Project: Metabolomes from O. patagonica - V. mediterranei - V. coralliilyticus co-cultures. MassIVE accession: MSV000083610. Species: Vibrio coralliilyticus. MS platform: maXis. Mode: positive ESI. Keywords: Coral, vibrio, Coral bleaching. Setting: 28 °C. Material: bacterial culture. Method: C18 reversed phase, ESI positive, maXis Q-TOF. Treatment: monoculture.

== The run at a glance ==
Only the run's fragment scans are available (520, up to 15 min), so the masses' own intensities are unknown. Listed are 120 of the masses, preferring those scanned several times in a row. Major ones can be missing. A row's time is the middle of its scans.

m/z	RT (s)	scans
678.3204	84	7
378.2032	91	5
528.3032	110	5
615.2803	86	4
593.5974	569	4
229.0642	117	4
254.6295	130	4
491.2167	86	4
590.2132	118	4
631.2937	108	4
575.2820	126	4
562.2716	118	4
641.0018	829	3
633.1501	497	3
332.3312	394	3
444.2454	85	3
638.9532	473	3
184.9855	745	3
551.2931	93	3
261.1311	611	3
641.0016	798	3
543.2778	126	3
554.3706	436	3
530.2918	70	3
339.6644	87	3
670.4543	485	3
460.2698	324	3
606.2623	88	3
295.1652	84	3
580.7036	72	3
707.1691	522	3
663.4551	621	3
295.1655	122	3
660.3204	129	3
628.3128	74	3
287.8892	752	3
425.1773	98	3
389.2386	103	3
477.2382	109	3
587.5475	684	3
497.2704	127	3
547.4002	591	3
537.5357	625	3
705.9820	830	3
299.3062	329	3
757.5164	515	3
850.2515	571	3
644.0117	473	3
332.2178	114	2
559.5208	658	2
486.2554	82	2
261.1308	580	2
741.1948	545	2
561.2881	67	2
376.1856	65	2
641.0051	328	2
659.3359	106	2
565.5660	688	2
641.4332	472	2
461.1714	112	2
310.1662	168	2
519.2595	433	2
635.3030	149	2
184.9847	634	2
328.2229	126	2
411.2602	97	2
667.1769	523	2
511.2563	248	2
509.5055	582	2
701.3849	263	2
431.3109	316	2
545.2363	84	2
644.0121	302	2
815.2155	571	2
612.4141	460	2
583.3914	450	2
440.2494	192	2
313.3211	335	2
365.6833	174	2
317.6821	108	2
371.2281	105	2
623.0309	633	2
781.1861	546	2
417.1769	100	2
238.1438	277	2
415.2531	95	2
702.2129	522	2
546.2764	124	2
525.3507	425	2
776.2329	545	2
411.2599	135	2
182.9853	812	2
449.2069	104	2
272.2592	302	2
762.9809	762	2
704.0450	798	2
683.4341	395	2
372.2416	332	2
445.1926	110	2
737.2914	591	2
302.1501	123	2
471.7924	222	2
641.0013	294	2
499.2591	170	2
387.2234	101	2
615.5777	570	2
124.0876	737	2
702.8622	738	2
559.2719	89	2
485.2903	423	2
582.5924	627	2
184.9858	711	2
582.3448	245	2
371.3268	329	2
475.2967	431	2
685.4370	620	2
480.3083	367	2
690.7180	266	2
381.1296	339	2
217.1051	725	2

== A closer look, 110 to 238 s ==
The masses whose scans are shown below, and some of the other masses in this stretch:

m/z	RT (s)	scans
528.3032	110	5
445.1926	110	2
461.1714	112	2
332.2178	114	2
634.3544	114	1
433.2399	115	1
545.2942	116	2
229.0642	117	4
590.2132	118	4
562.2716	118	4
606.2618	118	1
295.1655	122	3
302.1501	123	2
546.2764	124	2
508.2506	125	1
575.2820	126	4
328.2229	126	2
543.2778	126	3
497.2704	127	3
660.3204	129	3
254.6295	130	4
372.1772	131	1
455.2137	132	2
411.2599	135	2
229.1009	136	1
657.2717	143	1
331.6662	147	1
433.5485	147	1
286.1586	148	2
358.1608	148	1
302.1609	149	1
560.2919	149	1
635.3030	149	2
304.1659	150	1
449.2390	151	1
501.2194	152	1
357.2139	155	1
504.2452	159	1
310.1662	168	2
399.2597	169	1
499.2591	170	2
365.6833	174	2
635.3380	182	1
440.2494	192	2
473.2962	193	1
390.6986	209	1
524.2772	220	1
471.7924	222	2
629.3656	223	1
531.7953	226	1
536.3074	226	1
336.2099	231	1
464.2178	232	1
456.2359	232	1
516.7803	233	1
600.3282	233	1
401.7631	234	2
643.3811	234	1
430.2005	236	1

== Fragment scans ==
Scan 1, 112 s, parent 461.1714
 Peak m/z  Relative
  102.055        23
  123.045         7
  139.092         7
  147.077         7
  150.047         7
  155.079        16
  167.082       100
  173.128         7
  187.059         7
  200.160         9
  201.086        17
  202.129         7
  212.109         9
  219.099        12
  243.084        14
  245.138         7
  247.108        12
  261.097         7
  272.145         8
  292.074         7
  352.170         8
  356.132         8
Best ion formula, uncertain: C18H29N4O8S+. This scan alone may not settle the call.
Peaks: 356.132: C16H22NO8+ (loss of C2H7N3S); 247.108: C13H15N2O3+; 219.099: C8H15N2O5+; 201.086: C8H13N2O4+; 173.128: C8H17N2O2+; 167.082: C8H11N2O2+; 147.077: C5H11N2O3+; 123.045: C7H7O2+; 102.055: C4H8NO2+

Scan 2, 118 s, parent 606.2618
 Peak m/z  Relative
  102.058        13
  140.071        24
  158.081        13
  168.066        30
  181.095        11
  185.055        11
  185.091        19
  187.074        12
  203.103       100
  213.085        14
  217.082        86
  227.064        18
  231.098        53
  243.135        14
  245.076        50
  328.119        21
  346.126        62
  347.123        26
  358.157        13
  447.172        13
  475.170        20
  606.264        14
Ion C24H40N5O13+, likely [M+H]+ of C24H39N5O13; structure open.
Peaks: 606.264: C24H40N5O13+ (precursor); 447.172: C17H27N4O10+ (loss of C7H13NO3); 358.157: C10H24N5O9+; 346.126: C13H20N3O8+; 245.076: C9H13N2O6+; 243.135: C11H19N2O4+; 231.098: C9H15N2O5+; 217.082: C8H13N2O5+; 203.103: C8H15N2O4+; 185.055: C7H9N2O4+; 168.066: C8H10NO3+; 158.081: C7H12NO3+; 140.071: C7H10NO2+
Candidates for C24H39N5O13 [M+H]+, with the chance of each: CCC(C)C(NC(=O)C(CCC(=O)O)NC(=O)C(CC(=O)O)NC(=O)C(CCC(=O)O)NC(=O)C(N)C(C)O)C(=O)O (in silico), p=6%; CC(C)CC(NC(=O)C(CCC(=O)O)NC(=O)C(CC(=O)O)NC(=O)C(CCC(=O)O)NC(=O)C(N)C(C)O)C(=O)O (in silico), p=4%; other, p=90%

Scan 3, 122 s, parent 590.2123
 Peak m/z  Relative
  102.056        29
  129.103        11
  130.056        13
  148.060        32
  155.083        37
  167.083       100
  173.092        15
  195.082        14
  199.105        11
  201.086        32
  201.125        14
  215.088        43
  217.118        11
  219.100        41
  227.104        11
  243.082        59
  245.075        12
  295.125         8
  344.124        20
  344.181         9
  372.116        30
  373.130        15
Ion C23H36N5O11S+, likely [M+H]+ of C23H35N5O11S; structure open. Likely class: Polypeptides.
Peaks: 227.104: C10H15N2O4+; 217.118: C9H17N2O4+; 201.125: C9H17N2O3+; 199.105: C4H15N4O5+; 195.082: C14H11O+; 173.092: C7H13N2O3+; 155.083: C7H11N2O2+; 148.060: C5H10NO4+; 129.103: C6H13N2O+; 102.056: C4H8NO2+
Candidates for C23H35N5O11S [M+H]+, with the chance of each: CSCCC(NC(=O)C1CCC(=O)N1)C(=O)NC(CCC(=O)O)C(=O)NC(C)C(=O)NC(CCC(=O)O)C(=O)O (in silico), p=21%; other, p=79%

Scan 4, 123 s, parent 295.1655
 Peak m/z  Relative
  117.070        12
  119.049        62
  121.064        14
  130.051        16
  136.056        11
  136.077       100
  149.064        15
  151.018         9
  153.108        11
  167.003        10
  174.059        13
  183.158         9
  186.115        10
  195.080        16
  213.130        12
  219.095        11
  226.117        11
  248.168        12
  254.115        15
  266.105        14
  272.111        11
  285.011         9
Ion C15H23N2O4+, likely [M+H]+ of C15H22N2O4; structure open. Likely class: Carboxylic acids and derivatives.
Peaks: 195.080: C14H11O+; 136.077: C8H10NO+ (loss of C7H13NO3); 130.051: C5H8NO3+ (loss of C10H15NO); 121.064: C8H9O+ (loss of C7H14N2O3); 119.049: C8H7O+ (loss of C7H16N2O3); 117.070: C9H9+ (loss of C6H14N2O4)

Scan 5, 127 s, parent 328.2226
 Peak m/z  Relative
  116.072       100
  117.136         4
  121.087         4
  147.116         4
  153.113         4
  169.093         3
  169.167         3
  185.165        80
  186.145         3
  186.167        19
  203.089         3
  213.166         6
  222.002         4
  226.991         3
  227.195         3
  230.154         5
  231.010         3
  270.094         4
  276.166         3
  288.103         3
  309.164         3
Ion C16H30N3O4+, likely [M+H]+ of C16H29N3O4; structure open. This scan alone may not settle the call.
Peaks: 230.154: C15H20NO+; 185.165: C10H21N2O+ (loss of C6H9NO3); 147.116: C11H15+ (loss of C5H15N3O4); 116.072: C5H10NO2+
Candidates for C16H29N3O4 [M+H]+, with the chance of each: Ile-Val-Pro, CCC(C)C(N)C(=O)NC(C(=O)N1CCCC1C(=O)O)C(C)C, p=12%; Val-Leu-Pro, CC(C)CC(NC(=O)C(N)C(C)C)C(=O)N1CCCC1C(=O)O, p=11%; Val-Ile-Pro, CCC(C)C(NC(=O)C(N)C(C)C)C(=O)N1CCCC1C(=O)O, p=10%; Leu-Val-Pro, CC(C)CC(N)C(=O)NC(C(=O)N1CCCC1C(=O)O)C(C)C, p=10%; other, p=57%

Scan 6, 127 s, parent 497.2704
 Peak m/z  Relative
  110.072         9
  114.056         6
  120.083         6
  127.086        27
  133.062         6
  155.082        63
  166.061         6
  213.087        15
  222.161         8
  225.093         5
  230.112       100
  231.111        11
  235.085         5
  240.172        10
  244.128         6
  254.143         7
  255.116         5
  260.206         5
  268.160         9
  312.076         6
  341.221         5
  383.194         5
Best ion formula, uncertain: C22H37N6O7+.
Peaks: 383.194: C17H27N4O6+ (loss of C5H10N2O); 268.160: C8H22N5O5+; 260.206: C11H26N5O2+; 240.172: C12H22N3O2+; 222.161: C12H20N3O+; 166.061: C7H8N3O2+; 155.082: C7H11N2O2+; 133.062: C4H9N2O3+; 127.086: C6H11N2O+; 114.056: C5H8NO2+; 110.072: C5H8N3+
Candidates for C22H36N6O7 [M+H]+, with the chance of each: CCC(C)C(NC(=O)C1CCCN1C(=O)CN)C(=O)N1CCCC1C(=O)NC(CC(N)=O)C(=O)O, p=20%; CCC(C)C(NC(=O)C1CCCN1C(=O)CN)C(=O)NC(CC(N)=O)C(=O)N1CCCC1C(=O)O (in silico), p=3%; CCC(C)C(NC(=O)CNC(=O)C1CCCN1)C(=O)N1CCCC1C(=O)NC(CC(N)=O)C(=O)O (in silico), p=3%; other, p=74%

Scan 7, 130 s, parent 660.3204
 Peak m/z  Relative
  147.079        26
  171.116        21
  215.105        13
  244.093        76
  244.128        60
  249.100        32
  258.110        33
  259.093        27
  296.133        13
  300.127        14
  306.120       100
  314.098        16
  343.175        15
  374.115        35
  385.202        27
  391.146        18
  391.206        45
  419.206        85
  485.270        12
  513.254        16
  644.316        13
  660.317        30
Ion C27H46N7O12+, likely [M+H]+ of C27H45N7O12; structure open. This scan alone may not settle the call.
Peaks: 660.317: C27H46N7O12+ (precursor); 391.146: C14H23N4O9+; 374.115: C9H20N5O11+; 249.100: C11H13N4O3+; 171.116: C13H15+

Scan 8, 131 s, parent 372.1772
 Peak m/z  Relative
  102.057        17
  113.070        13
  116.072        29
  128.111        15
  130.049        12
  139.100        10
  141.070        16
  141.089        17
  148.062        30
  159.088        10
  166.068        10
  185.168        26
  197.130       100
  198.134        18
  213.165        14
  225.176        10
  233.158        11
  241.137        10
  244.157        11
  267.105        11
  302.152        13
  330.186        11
Ion C16H26N3O7+, likely [M+H]+ of C16H25N3O7; structure open. This scan alone may not settle the call.
Peaks: 197.130: C10H17N2O2+ (loss of C6H9NO5); 141.070: C11H9+; 130.049: C5H8NO3+; 116.072: C5H10NO2+; 113.070: C5H9N2O+
Candidates for C16H25N3O7 [M+H]+, with the chance of each: CC(C)CC(NC(=O)C1CCC(=O)N1)C(=O)NC(CCC(=O)O)C(=O)O (in silico), p=10%; CCC(C)C(NC(=O)C1CCC(=O)N1)C(=O)NC(CCC(=O)O)C(=O)O (in silico), p=3%; other, p=87%

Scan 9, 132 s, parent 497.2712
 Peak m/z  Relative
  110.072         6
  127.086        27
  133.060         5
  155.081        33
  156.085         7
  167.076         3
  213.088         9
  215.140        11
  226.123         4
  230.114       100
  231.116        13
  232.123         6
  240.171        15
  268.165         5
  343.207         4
Tentatively CCC(C)C(NC(=O)C1CCCN1C(=O)CN)C(=O)N1CCCC1C(=O)NC(CC(N)=O)C(=O)O or a related isomer (C22H36N6O7, [M+H]+). Likely class: Polypeptides.
Peaks: 268.165: C13H22N3O3+; 240.171: C12H22N3O2+; 230.114: C9H16N3O4+; 226.123: C15H16NO+; 215.140: C10H19N2O3+; 155.081: C7H11N2O2+; 133.060: C4H9N2O3+; 127.086: C6H11N2O+; 110.072: C5H8N3+

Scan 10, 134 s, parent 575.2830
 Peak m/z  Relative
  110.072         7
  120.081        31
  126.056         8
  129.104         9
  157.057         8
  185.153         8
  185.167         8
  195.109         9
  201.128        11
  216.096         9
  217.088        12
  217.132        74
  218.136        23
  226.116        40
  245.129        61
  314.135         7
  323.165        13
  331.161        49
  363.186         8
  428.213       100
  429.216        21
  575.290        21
[M+H]+ of C27H38N6O8; probably NC(=O)CCC(NC(=O)C1CCCN1C(=O)C1CCCN1C(=O)C(N)Cc1ccccc1)C(=O)NC(CO)C(=O)O or a near isomer. Likely class: Polypeptides.
Peaks: 428.213: C18H30N5O7+ (loss of C9H9NO); 331.161: C13H23N4O6+; 314.135: C13H20N3O6+; 245.129: C14H17N2O2+; 226.116: C5H16N5O5+; 201.128: C14H17O+; 195.109: C5H15N4O4+; 185.153: C11H21O2+; 129.104: C6H13N2O+; 126.056: C6H8NO2+; 120.081: C8H10N+; 110.072: C5H8N3+

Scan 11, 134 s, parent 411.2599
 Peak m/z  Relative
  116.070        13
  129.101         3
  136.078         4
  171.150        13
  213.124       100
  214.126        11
Tentatively CC(C)C(N)C(=O)NC(C(=O)N1CCCC1C(=O)N1CCCC1C(=O)O)C(C)C or a related isomer (C20H34N4O5, [M+H]+). Likely class: Polypeptides.
Peaks: 213.124: C10H17N2O3+ (loss of C10H18N2O2); 171.150: C9H19N2O+; 116.070: C5H10NO2+
Candidates for C20H34N4O5 [M+H]+, with the chance of each: CC(C)C(N)C(=O)NC(C(=O)N1CCCC1C(=O)N1CCCC1C(=O)O)C(C)C, p=44%; other, p=56%

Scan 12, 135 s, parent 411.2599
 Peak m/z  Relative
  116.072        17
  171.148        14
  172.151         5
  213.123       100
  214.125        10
Tentatively CC(C)C(N)C(=O)NC(C(=O)N1CCCC1C(=O)N1CCCC1C(=O)O)C(C)C or a related isomer (C20H34N4O5, [M+H]+). Likely class: Polypeptides.
Peaks: 213.123: C10H17N2O3+ (loss of C10H18N2O2); 171.148: C9H19N2O+; 116.072: C5H10NO2+
Candidates for C20H34N4O5 [M+H]+, with the chance of each: CC(C)C(N)C(=O)NC(C(=O)N1CCCC1C(=O)N1CCCC1C(=O)O)C(C)C, p=44%; other, p=56%

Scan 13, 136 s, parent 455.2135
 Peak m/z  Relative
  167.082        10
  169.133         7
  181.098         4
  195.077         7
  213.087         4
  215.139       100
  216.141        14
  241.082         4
Composition C20H31N4O8+; not identified further.
Peaks: 215.139: C10H19N2O3+; 213.087: C9H13N2O4+; 195.077: C9H11N2O3+; 181.098: C9H13N2O2+; 169.133: C9H17N2O+; 167.082: C8H11N2O2+
Candidates for C20H32N4O9 [M+H-H2O]+, with the chance of each: CC(C)C(NC(=O)C1CCCN1C(=O)C(CCC(=O)O)NC(=O)C(N)CCC(=O)O)C(=O)O (in silico), p=21%; other, p=79%

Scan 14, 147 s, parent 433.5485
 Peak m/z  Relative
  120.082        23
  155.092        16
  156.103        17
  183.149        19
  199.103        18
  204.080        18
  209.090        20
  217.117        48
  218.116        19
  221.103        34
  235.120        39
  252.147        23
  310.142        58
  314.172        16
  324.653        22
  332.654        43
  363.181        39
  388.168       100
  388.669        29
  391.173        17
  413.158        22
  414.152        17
By mass alone: 156.103 C8H14NO2+, 120.082 C8H10N+. Possible markers: 120.082 (phenylalanine immonium).

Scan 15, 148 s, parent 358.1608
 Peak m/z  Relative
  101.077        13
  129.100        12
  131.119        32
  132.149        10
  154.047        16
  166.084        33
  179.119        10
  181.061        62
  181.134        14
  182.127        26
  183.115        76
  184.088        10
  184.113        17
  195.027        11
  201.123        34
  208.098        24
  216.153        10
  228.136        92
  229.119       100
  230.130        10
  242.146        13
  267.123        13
Precursor loses C5H7NO3 to 229.119. By mass alone: 132.149 C6H18N3+.

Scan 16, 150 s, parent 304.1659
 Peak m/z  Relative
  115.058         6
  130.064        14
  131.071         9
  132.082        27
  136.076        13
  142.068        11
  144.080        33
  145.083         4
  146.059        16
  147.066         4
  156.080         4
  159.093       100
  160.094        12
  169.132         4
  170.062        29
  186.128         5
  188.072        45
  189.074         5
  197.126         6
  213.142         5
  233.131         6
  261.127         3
Tentatively tryptophylvaline, CC(C)C(NC(=O)C(N)Cc1c[nH]c2ccccc12)C(=O)O or a related isomer (C16H21N3O3, [M+H]+). Likely class: Carboxylic acids and derivatives.
Peaks: 186.128: C13H16N+ (loss of C3H6N2O3); 159.093: C10H11N2+ (loss of C6H11NO3); 146.059: C9H8NO+ (loss of C7H14N2O2); 144.080: C10H10N+ (loss of C6H12N2O3); 136.076: C8H10NO+ (loss of C8H12N2O2); 132.082: C9H10N+ (loss of C7H12N2O3); 131.071: C6H11O3+ (loss of C10H11N3); 130.064: C9H8N+ (loss of C7H14N2O3)

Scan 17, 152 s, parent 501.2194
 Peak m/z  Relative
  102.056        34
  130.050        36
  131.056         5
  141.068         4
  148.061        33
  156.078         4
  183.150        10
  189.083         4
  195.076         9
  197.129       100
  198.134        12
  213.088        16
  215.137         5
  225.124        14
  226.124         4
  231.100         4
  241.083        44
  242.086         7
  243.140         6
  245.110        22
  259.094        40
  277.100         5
Ion C21H33N4O10+, likely [M+H]+ of C21H32N4O10; structure open. Likely class: Polypeptides.
Peaks: 277.100: C5H17N4O9+; 259.094: C10H15N2O6+; 245.110: C5H17N4O7+; 241.083: C10H13N2O5+; 226.124: C15H16NO+; 225.124: C11H17N2O3+; 213.088: C9H13N2O4+; 197.129: C10H17N2O2+; 195.076: C9H11N2O3+; 183.150: C10H19N2O+; 148.061: C5H10NO4+; 130.050: C5H8NO3+; 102.056: C4H8NO2+
Candidates for C21H32N4O10 [M+H]+, with the chance of each: CC(C)CC(NC(=O)C1CCC(=O)N1)C(=O)NC(CCC(=O)O)C(=O)NC(CCC(=O)O)C(=O)O (in silico), p=8%; CCC(C)C(NC(=O)C1CCC(=O)N1)C(=O)NC(CCC(=O)O)C(=O)NC(CCC(=O)O)C(=O)O (in silico), p=7%; other, p=85%

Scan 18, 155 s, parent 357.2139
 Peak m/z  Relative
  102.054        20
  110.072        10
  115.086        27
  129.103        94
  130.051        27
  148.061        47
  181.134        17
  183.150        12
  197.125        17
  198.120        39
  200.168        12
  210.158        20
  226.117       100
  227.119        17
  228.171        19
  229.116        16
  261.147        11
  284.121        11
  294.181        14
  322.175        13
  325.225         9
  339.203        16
Ion C16H29N4O5+, likely [M+H]+ of C16H28N4O5; structure open.
Peaks: 339.203: C16H27N4O4+ (loss of H2O); 322.175: C16H24N3O4+ (loss of H2O + NH3); 294.181: C15H24N3O3+ (loss of CH5NO2); 228.171: C11H22N3O2+ (loss of C5H7NO3); 226.117: C10H16N3O3+ (loss of C6H13NO2); 197.125: C5H17N4O4+ (loss of C11H12O); 183.150: C10H19N2O+ (loss of C6H10N2O4); 181.134: C10H17N2O+ (loss of C6H12N2O4); 148.061: C5H10NO4+; 130.051: C5H8NO3+; 129.103: C6H13N2O+; 115.086: C5H11N2O+; 110.072: C5H8N3+
Candidates for C16H28N4O5 [M+H]+, with the chance of each: Pro-Gln-Ile, CCC(C)C(NC(=O)C(CCC(N)=O)NC(=O)C1CCCN1)C(=O)O, p=16%; other, p=84%

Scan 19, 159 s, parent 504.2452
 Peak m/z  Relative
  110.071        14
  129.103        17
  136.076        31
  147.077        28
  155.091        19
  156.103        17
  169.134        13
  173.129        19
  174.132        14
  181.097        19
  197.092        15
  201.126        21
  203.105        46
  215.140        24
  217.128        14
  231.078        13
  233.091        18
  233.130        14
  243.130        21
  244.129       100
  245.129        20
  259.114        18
By mass alone: 156.103 C8H14NO2+.

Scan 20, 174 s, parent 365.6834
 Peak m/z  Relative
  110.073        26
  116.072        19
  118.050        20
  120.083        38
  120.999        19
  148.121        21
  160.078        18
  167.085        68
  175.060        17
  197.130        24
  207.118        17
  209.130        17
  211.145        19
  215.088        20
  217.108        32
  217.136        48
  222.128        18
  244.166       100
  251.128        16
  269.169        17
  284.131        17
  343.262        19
By mass alone: 118.050 C4H8NO3+, 116.072 C5H10NO2+.

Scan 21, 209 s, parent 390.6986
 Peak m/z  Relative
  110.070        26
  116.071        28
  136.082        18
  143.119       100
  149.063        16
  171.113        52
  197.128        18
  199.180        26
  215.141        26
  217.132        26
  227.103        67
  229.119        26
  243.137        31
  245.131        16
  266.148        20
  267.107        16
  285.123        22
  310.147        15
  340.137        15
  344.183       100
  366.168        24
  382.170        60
By mass alone: 143.119 C7H15N2O+, 116.071 C5H10NO2+.

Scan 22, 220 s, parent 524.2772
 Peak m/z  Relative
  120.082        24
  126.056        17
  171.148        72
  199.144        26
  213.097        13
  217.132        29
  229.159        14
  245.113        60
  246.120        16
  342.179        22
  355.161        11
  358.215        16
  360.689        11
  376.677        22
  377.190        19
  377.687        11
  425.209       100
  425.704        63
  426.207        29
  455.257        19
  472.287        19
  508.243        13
By mass alone: 126.056 C6H8NO2+, 120.082 C8H10N+. Possible markers: 120.082 (phenylalanine immonium).

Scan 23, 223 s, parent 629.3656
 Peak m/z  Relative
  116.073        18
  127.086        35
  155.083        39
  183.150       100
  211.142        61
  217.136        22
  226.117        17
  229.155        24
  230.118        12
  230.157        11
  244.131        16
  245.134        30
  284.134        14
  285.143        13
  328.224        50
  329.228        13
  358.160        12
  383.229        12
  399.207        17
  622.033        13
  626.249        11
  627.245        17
Tentatively CCC(C)C(NC(=O)C1CCCN1C(=O)C(Cc1ccccc1)NC(=O)C1CCCN1C(=O)CN)C(=O)NC(C(=O)O)C(C)C or a related isomer (C32H48N6O7, [M+H]+). Likely class: Polypeptides.
Peaks: 399.207: C21H27N4O4+; 383.229: C18H31N4O5+; 358.160: C15H24N3O7+; 328.224: C16H30N3O4+; 284.134: C11H18N5O4+; 230.118: C14H16NO2+; 229.155: C11H21N2O3+; 183.150: C10H19N2O+; 127.086: C6H11N2O+
Candidates for C32H48N6O7 [M+H]+, with the chance of each: CCC(C)C(NC(=O)C1CCCN1C(=O)C(Cc1ccccc1)NC(=O)C1CCCN1C(=O)CN)C(=O)NC(C(=O)O)C(C)C, p=32%; CC(C)CC(NC(=O)C1CCCN1C(=O)C(Cc1ccccc1)NC(=O)C1CCCN1C(=O)CN)C(=O)NC(C(=O)O)C(C)C (in silico), p=4%; other, p=64%

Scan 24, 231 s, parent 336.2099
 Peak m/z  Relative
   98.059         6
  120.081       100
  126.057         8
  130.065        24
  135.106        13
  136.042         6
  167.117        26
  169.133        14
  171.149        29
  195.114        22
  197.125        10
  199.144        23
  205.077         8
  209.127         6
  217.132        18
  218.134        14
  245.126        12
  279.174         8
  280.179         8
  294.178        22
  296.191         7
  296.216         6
By mass alone: 130.065 C9H8N+, 120.081 C8H10N+. Possible markers: 130.065 (indole methylene), 120.081 (phenylalanine immonium). Formula candidates: C18H30N3OS+, score 0.13.

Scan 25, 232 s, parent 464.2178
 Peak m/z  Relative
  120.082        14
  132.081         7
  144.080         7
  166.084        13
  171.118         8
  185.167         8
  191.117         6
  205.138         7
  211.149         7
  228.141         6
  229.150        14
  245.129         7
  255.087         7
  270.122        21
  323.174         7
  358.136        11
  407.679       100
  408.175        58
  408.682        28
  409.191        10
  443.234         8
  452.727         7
By mass alone: 171.118 C13H15+, 132.081 C9H10N+, 120.082 C8H10N+.

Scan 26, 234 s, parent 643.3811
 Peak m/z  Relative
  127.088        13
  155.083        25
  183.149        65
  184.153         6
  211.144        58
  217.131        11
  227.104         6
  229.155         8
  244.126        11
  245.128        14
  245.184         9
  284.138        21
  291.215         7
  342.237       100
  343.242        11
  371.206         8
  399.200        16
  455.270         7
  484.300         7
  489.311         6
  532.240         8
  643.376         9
Ion C33H51N6O7+, likely [M+H]+ of C33H50N6O7; structure open. Likely class: Polypeptides.
Peaks: 643.376: C33H51N6O7+ (precursor); 455.270: C30H35N2O2+; 245.128: C14H17N2O2+; 244.126: C5H18N5O6+; 229.155: C11H21N2O3+; 211.144: C11H19N2O2+; 183.149: C10H19N2O+; 127.088: C6H11N2O+
Candidates for C33H50N6O7 [M+H]+, with the chance of each: CCC(C)C(NC(=O)C(NC(=O)C1CCCN1C(=O)C(Cc1ccccc1)NC(=O)C1CCCN1C(=O)CN)C(C)CC)C(=O)O, p=9%; CCC(C)C(NC(=O)C1CCCN1C(=O)C(Cc1ccccc1)NC(=O)C1CCCN1C(=O)CN)C(=O)NC(CC(C)C)C(=O)O, p=3%; other, p=88%

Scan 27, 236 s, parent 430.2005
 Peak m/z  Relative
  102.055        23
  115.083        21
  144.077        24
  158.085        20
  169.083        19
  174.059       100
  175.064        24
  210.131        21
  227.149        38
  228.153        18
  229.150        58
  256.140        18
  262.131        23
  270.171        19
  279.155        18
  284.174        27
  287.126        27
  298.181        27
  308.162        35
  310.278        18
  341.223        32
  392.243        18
By mass alone: 102.055 C4H8NO2+.

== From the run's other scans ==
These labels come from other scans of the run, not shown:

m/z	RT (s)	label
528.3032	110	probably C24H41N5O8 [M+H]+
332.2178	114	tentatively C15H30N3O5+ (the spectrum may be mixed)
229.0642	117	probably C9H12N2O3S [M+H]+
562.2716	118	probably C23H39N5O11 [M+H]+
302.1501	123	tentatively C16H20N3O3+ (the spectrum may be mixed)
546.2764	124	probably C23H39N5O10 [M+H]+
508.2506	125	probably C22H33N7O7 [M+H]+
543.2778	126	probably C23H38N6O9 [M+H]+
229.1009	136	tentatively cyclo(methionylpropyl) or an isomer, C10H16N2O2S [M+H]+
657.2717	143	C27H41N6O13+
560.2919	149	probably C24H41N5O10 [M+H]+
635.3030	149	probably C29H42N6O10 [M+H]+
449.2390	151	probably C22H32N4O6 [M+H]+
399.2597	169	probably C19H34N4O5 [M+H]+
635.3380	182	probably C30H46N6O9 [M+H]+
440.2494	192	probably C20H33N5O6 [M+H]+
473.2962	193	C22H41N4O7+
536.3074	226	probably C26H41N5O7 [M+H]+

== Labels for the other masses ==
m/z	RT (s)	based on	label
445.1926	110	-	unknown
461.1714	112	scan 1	tentatively C18H29N4O8S+
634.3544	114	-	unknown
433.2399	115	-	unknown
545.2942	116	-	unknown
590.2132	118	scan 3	probably C23H35N5O11S [M+H]+
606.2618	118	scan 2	probably C24H39N5O13 [M+H]+
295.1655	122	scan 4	probably C15H22N2O4 [M+H]+
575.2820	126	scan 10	likely NC(=O)CCC(NC(=O)C1CCCN1C(=O)C1CCCN1C(=O)C(N)Cc1ccccc1)C(=O)NC(CO)C(=O)O or an isomer, C27H38N6O8 [M+H]+
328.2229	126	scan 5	probably C16H29N3O4 [M+H]+
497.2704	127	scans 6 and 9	tentatively CCC(C)C(NC(=O)C1CCCN1C(=O)CN)C(=O)N1CCCC1C(=O)NC(CC(N)=O)C(=O)O or an isomer, C22H36N6O7 [M+H]+
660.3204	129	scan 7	probably C27H45N7O12 [M+H]+
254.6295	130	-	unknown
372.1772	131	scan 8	probably C16H25N3O7 [M+H]+
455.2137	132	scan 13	C20H31N4O8+
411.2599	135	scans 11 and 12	tentatively CC(C)C(N)C(=O)NC(C(=O)N1CCCC1C(=O)N1CCCC1C(=O)O)C(C)C or an isomer, C20H34N4O5 [M+H]+
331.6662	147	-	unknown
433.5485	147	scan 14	unknown
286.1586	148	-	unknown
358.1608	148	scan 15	unknown
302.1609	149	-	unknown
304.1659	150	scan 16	tentatively tryptophylvaline or an isomer, C16H21N3O3 [M+H]+
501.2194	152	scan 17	probably C21H32N4O10 [M+H]+
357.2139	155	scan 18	probably C16H28N4O5 [M+H]+
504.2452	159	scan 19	unknown
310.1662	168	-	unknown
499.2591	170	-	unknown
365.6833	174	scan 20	unknown
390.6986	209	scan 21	unknown
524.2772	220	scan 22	unknown
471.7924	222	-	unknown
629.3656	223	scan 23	tentatively CCC(C)C(NC(=O)C1CCCN1C(=O)C(Cc1ccccc1)NC(=O)C1CCCN1C(=O)CN)C(=O)NC(C(=O)O)C(C)C or an isomer, C32H48N6O7 [M+H]+
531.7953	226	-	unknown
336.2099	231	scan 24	unknown
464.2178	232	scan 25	unknown
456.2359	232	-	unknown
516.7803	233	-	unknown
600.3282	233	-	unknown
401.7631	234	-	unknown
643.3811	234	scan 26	probably C33H50N6O7 [M+H]+
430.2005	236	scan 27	unknown